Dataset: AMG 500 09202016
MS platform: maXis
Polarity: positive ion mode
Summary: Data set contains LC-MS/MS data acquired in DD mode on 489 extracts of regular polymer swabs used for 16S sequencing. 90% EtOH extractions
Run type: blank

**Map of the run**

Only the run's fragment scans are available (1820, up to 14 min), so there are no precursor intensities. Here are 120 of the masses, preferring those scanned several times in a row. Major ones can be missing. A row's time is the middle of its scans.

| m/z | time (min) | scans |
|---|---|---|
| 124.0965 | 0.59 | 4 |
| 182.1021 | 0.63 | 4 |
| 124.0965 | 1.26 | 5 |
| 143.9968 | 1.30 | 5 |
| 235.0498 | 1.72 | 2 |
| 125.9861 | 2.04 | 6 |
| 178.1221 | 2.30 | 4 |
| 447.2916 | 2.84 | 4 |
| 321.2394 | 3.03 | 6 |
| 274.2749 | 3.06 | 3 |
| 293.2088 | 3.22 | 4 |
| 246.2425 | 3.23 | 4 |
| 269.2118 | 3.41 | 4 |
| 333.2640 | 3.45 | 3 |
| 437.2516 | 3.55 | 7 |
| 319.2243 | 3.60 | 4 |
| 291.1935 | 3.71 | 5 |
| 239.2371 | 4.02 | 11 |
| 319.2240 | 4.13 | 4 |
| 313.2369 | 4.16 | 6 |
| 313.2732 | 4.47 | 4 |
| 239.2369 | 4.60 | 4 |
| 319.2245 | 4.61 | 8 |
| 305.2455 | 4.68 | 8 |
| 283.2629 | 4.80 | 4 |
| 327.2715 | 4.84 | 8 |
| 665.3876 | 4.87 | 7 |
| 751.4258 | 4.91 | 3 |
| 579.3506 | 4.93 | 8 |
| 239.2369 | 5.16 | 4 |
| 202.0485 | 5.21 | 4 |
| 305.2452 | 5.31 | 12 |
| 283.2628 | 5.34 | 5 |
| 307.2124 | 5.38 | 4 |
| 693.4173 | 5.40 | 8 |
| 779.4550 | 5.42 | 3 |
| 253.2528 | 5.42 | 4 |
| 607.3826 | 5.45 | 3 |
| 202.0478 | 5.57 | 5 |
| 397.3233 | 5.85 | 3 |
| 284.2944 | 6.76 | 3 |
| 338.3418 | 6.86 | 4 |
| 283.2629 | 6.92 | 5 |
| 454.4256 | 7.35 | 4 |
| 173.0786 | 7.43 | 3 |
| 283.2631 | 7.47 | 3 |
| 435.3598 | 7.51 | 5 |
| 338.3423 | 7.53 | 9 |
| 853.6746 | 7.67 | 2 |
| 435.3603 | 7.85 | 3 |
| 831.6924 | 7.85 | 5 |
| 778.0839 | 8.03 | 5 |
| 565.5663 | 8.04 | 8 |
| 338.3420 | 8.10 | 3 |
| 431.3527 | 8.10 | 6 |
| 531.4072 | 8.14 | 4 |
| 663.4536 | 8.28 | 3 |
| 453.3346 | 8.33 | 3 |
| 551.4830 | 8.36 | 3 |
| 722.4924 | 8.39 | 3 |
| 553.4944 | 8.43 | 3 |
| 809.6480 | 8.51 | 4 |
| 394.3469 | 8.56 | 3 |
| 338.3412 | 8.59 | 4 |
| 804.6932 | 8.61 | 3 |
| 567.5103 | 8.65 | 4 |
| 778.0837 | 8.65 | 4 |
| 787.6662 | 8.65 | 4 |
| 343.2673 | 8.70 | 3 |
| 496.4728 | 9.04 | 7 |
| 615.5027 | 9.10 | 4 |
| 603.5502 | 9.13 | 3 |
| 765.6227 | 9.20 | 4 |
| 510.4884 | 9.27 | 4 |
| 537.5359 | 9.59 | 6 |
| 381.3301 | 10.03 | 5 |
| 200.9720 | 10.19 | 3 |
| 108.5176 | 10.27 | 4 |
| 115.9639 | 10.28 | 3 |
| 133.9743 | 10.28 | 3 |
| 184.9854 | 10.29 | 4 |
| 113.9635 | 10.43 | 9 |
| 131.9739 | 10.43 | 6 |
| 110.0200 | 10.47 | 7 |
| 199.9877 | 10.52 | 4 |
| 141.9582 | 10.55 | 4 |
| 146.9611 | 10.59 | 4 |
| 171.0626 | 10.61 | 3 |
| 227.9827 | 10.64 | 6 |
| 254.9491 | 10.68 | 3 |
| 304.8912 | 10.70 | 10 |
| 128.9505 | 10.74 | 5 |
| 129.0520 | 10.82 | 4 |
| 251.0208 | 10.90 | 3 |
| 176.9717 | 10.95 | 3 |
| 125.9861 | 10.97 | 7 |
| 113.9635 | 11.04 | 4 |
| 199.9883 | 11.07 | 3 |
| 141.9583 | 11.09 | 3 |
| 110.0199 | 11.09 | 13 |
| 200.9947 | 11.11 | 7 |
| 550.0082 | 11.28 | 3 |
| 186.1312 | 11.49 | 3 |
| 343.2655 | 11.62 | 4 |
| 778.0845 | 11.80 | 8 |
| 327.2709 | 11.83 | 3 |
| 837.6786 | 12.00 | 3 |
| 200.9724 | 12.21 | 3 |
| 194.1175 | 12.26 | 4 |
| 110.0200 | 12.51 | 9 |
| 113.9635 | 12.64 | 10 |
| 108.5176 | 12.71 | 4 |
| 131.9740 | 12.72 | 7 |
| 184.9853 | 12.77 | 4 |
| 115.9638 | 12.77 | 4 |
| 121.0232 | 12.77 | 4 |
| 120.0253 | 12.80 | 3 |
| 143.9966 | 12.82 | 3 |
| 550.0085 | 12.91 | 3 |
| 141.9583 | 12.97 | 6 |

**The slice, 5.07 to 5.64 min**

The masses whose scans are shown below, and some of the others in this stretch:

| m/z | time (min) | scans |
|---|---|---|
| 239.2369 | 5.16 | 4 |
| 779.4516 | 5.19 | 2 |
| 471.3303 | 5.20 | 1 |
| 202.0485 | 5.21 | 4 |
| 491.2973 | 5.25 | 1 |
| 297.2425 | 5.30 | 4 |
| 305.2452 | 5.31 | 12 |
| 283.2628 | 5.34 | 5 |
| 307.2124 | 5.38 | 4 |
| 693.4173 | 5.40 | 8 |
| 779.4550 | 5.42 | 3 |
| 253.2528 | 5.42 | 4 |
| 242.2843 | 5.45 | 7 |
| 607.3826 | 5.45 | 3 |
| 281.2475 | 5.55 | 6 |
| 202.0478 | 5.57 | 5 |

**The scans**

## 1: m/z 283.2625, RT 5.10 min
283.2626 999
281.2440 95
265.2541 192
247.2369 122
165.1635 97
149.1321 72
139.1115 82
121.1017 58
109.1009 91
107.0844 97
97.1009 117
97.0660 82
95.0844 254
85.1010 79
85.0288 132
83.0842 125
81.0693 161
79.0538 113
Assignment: Likely the lipid FA 18:1 (C18H34O2, [M+H]+).
Peak assignments: 79.0538: C6H7+; 81.0693: C6H9+; 85.0288: C4H5O2+; 85.1010: C6H13+; 95.0844: C7H11+; 97.1009: C7H13+; 107.0844: C8H11+; 109.1009: C8H13+; 121.1017: C9H13+; 139.1115: C9H15O+; 149.1321: C11H17+; 165.1635: C12H21+; 283.2626: C18H35O2+ precursor

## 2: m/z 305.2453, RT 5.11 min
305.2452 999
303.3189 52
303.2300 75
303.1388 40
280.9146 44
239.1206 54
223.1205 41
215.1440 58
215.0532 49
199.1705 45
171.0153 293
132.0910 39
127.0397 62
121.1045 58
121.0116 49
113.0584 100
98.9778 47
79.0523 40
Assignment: Elutes with scan 1, and together they fit one molecule, C18H34O2, as [M+H]+ there and [M+Na]+ here. So this ion is probably C18H34NaO2+.

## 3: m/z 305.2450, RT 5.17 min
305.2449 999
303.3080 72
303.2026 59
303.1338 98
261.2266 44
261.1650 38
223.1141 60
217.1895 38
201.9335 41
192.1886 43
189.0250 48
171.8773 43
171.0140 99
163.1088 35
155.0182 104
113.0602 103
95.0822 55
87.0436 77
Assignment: Elutes with scan 1, and the two masses fit one molecule, C18H34O2, as [M+H]+ there and [M+Na]+ here. So this ion is probably C18H34NaO2+.

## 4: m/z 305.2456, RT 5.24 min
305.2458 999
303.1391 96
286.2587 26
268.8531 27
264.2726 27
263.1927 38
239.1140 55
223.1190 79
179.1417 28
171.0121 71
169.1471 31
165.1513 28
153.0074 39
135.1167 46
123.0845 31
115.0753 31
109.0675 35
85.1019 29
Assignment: Appears at about the same time as scan 1, and the two masses fit one molecule, C18H34O2, as [M+H]+ there and [M+Na]+ here. The ion is then C18H34NaO2+.

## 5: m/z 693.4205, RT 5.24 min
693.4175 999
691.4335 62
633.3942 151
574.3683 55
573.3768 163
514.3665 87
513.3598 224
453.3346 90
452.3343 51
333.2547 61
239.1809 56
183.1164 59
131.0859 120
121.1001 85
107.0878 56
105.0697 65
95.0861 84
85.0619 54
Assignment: Ion formula probably C38H61O11+.
Structure candidates for C38H60O11 [M+H]+, most likely first: Hebelomic Acid A, CC(=O)OC1C(OC(=O)CC(C)(O)CC(=O)O)CC2(C)C3=C(CCC2C1(C)C)C1(C)CCC(C2CCC(C(C)(C)O)OC2O)C1(C)C(O)C3 (0.14); CC(=O)OC1CC2(C)C3=C(CCC2C(C)(C)C1OC1OC(CO)C(O)C(O)C1O)C1(C)CC(=O)C(C)(C(C)C(C)C)C(C(=O)O)C1(C)CC3 (0.05); something else (0.81)
Peak assignments: 95.0861: C7H11+; 105.0697: C8H9+; 121.1001: C9H13+; 131.0859: C10H11+; 183.1164: C14H15+; 453.3346: C30H45O3+; 514.3665: C32H50O5+•; 573.3768: C34H53O7+; 574.3683: C30H54O10+•; 693.4175: C38H61O11+ precursor

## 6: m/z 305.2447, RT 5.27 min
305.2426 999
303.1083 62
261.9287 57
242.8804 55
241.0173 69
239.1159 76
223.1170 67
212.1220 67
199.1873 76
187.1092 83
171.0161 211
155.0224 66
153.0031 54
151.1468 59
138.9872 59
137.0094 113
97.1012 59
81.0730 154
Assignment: Appears at about the same time as scan 1, and together they fit one molecule, C18H34O2, as [M+H]+ there and [M+Na]+ here. So this ion is probably C18H34NaO2+.

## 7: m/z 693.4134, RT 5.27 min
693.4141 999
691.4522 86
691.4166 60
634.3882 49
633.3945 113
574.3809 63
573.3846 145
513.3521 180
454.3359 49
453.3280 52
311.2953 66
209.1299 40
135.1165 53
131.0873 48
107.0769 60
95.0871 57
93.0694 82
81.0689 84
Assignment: Precursor loses C2H4O2 to 633.3945, C6H12O6 to 513.3521. By mass alone: 135.1165 C10H15+, 93.0694 C7H9+. Formula: undetermined. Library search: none.

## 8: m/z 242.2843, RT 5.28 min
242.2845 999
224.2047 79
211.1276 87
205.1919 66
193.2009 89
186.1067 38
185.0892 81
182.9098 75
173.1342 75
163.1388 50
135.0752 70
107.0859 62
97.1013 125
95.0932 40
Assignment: Ion formula probably C16H36N+.

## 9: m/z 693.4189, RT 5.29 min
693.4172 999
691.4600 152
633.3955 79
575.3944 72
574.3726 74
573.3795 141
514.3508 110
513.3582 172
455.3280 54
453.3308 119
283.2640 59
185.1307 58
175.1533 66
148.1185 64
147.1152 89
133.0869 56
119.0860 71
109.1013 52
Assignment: Precursor loses C2H4O2 to 633.3955, C6H12O6 to 513.3582. By mass alone: 119.0860 C9H11+, 109.1013 C8H13+. Formula: undetermined. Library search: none.

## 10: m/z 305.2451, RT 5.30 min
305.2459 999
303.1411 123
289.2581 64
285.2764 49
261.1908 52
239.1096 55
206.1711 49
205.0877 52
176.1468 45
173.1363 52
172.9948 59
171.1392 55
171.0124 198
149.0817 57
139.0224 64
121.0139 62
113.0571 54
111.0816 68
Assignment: Elutes with scan 1, and together they fit one molecule, C18H34O2, as [M+H]+ there and [M+Na]+ here. The ion is then C18H34NaO2+.

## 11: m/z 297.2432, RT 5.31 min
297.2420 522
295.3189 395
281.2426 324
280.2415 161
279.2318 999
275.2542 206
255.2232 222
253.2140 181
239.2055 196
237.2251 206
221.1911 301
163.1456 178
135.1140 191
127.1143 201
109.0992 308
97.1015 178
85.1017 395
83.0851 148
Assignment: Ion formula C18H33O3+; adduct and structure open. Much of the strong signal is not assigned to this ion.

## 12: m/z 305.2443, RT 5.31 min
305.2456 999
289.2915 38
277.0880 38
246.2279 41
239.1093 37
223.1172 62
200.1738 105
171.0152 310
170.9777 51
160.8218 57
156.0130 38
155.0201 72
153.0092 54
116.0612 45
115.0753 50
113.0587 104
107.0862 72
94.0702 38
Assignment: This mass peaks at the same time as that of scan 1, and the two masses fit one molecule, C18H34O2, as [M+H]+ there and [M+Na]+ here. That would make the ion C18H34NaO2+.

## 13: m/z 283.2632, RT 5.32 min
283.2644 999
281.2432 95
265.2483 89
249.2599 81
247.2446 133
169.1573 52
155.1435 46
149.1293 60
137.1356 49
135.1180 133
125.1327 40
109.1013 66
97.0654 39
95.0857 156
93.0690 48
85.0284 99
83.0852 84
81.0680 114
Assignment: Likely formula C18H34O2 ([M+H]+, ion C18H35O2+).

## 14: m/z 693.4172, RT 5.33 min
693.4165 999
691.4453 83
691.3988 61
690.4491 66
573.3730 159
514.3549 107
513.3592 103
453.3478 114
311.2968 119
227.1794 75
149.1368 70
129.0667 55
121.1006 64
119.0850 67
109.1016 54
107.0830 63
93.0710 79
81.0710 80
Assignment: By mass alone: 121.1006 C9H13+, 119.0850 C9H11+, 109.1016 C8H13+. Formula: undetermined. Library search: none.

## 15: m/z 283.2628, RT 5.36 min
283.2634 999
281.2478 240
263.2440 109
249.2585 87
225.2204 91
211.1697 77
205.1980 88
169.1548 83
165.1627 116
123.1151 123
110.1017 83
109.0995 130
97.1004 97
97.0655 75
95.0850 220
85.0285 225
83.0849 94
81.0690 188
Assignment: Ion formula probably C18H35O2+.

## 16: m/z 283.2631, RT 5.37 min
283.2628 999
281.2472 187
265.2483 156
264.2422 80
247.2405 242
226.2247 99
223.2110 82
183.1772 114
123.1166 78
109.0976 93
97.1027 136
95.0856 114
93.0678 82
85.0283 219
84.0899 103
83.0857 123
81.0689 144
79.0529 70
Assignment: Ion formula C18H35O2+; adduct and structure open.

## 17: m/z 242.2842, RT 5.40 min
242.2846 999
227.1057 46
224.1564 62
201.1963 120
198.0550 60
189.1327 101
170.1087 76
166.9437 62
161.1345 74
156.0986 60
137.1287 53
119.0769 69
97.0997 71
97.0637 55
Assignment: Ion formula probably C16H36N+.

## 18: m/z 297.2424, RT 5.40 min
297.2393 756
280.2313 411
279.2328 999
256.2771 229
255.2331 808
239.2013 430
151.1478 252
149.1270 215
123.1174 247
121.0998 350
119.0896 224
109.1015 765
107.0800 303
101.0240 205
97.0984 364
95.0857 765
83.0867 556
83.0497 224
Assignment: Precursor loses H2O to 279.2328. By mass alone: 151.1478 C11H19+, 123.1174 C9H15+, 109.1015 C8H13+, 101.0240 C4H5O3+, 95.0857 C7H11+, 83.0497 C5H7O+. Formula: undetermined. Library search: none.

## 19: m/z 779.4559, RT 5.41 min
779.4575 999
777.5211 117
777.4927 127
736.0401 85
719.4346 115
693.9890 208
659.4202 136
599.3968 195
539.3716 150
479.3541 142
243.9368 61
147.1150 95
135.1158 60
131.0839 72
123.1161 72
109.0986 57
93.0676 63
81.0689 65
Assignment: Ion formula probably C42H67O13+.

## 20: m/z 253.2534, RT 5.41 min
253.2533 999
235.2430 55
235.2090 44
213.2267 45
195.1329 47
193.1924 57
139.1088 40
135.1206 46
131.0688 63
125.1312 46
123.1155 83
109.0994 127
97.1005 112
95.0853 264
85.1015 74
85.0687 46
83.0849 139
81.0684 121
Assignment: Ion formula C17H33O+; adduct and structure open.

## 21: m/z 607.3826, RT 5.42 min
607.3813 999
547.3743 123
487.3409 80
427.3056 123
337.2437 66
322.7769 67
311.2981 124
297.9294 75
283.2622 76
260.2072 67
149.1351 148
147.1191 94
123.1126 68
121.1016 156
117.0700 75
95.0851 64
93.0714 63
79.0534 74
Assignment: Ion formula probably C34H55O9+.

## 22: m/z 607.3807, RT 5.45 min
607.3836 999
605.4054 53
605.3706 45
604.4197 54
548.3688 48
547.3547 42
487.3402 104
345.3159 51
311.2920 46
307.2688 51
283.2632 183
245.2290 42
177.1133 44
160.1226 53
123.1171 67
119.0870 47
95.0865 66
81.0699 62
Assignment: By mass alone: 123.1171 C9H15+, 95.0865 C7H11+, 81.0699 C6H9+. Formula: undetermined. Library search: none.

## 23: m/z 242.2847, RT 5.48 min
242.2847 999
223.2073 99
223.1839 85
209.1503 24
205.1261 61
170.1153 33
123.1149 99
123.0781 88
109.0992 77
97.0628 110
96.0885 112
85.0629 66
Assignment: Ion formula probably C16H36N+.

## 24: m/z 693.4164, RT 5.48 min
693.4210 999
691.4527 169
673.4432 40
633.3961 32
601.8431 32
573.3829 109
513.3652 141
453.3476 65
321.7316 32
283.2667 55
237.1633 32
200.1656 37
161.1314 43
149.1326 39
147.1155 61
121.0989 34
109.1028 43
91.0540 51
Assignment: Precursor loses C2H4O2 to 633.3961. By mass alone: 149.1326 C11H17+, 91.0540 C7H7+. Formula: undetermined. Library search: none.

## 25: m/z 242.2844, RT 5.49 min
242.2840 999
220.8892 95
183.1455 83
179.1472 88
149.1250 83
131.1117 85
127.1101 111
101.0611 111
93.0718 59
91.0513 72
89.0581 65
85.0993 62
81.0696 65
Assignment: Ion formula probably C16H36N+.

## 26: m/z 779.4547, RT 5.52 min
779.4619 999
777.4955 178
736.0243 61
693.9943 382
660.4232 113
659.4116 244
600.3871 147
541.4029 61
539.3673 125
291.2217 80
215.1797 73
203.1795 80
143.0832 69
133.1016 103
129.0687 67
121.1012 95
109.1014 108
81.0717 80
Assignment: By mass alone: 133.1016 C10H13+, 121.1012 C9H13+, 109.1014 C8H13+. Formula: undetermined. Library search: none.

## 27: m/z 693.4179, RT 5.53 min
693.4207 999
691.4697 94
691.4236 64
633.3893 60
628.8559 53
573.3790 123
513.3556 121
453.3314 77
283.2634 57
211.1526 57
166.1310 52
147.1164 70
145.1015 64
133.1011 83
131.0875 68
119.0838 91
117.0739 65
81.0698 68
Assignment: Ion formula probably C36H62NaO11+.

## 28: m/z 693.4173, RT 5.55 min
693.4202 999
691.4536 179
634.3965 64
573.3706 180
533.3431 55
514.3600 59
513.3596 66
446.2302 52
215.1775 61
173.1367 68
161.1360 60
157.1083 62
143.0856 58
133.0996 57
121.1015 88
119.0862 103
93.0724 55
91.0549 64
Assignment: Ion formula probably C36H62NaO11+.

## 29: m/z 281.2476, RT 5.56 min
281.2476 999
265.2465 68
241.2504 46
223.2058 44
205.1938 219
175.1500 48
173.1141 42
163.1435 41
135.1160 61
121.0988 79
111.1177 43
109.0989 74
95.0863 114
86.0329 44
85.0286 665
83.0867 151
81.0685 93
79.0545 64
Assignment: Likely formula C18H32O2 ([M+H]+, ion C18H33O2+).
Structure candidates for C18H32O2 [M+H]+, most likely first: CCCCCCCCCCCCC1CC(=O)C=C(C)O1 (in silico) (0.14); 5,5-dihexylcyclohexane-1,3-dione, CCCCCCC1(CCCCCC)CC(=O)CC(=O)C1 (0.04); something else (0.82)
Peak assignments: 79.0545: C6H7+; 85.0286: C4H5O2+; 95.0863: C7H11+; 111.1177: C8H15+; 135.1160: C10H15+; 205.1938: C15H25+; 223.2058: C15H27O+; 281.2476: C18H33O2+ precursor

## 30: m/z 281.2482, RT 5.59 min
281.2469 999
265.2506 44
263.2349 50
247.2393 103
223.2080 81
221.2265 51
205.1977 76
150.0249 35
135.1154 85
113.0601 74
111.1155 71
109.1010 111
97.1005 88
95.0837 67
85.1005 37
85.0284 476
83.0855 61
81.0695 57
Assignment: Likely formula C18H32O2 ([M+H]+, ion C18H33O2+).
Structure candidates for C18H32O2 [M+H]+, most likely first: CCCCCCCCCCCCC1CC(=O)C=C(C)O1 (in silico) (0.14); 5,5-dihexylcyclohexane-1,3-dione, CCCCCCC1(CCCCCC)CC(=O)CC(=O)C1 (0.04); something else (0.82)
Peak assignments: 81.0695: C6H9+; 83.0855: C6H11+; 85.0284: C4H5O2+; 85.1005: C6H13+; 97.1005: C7H13+; 109.1010: C8H13+; 113.0601: C6H9O2+; 221.2265: C16H29+; 263.2349: C18H31O+; 281.2469: C18H33O2+ precursor

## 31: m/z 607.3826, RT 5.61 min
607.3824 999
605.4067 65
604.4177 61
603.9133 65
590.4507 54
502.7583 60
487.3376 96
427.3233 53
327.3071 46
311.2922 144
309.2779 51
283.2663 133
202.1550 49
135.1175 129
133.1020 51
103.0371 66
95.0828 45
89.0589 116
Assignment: By mass alone: 135.1175 C10H15+, 133.1020 C10H13+, 89.0589 C4H9O2+. Formula: undetermined. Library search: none.

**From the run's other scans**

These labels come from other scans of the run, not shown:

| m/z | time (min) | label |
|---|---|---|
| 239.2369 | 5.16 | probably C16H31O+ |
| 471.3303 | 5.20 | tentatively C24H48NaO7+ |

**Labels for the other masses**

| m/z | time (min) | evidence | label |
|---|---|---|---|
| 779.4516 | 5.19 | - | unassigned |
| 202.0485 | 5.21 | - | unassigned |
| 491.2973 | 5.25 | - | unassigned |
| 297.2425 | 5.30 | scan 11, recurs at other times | probably C18H33O3+ (the spectrum may be mixed) (perhaps background, or a peak's tail) |
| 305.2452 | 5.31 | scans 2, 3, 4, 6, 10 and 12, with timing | probably [M+Na]+ of the molecule that gives 283.2628 (likely FA 18:1) |
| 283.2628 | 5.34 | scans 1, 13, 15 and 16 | likely FA 18:1, C18H34O2 [M+H]+ |
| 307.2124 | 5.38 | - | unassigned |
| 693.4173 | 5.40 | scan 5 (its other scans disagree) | tentatively C38H61O11+ |
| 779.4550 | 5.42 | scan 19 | tentatively C42H67O13+ |
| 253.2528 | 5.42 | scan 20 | probably C17H33O+ |
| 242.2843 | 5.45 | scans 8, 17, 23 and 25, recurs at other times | tentatively C16H36N+ (perhaps background, or a peak's tail) |
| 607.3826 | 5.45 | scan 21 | tentatively C34H55O9+ |
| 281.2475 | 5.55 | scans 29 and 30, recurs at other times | probably C18H32O2 [M+H]+ (perhaps background, or a peak's tail) |
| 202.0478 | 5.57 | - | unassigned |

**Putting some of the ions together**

- At 5.34 min, 2 masses probably come from one molecule, likely FA 18:1 (C18H34O2): 283.2628 [M+H]+ and 305.2452 [M+Na]+.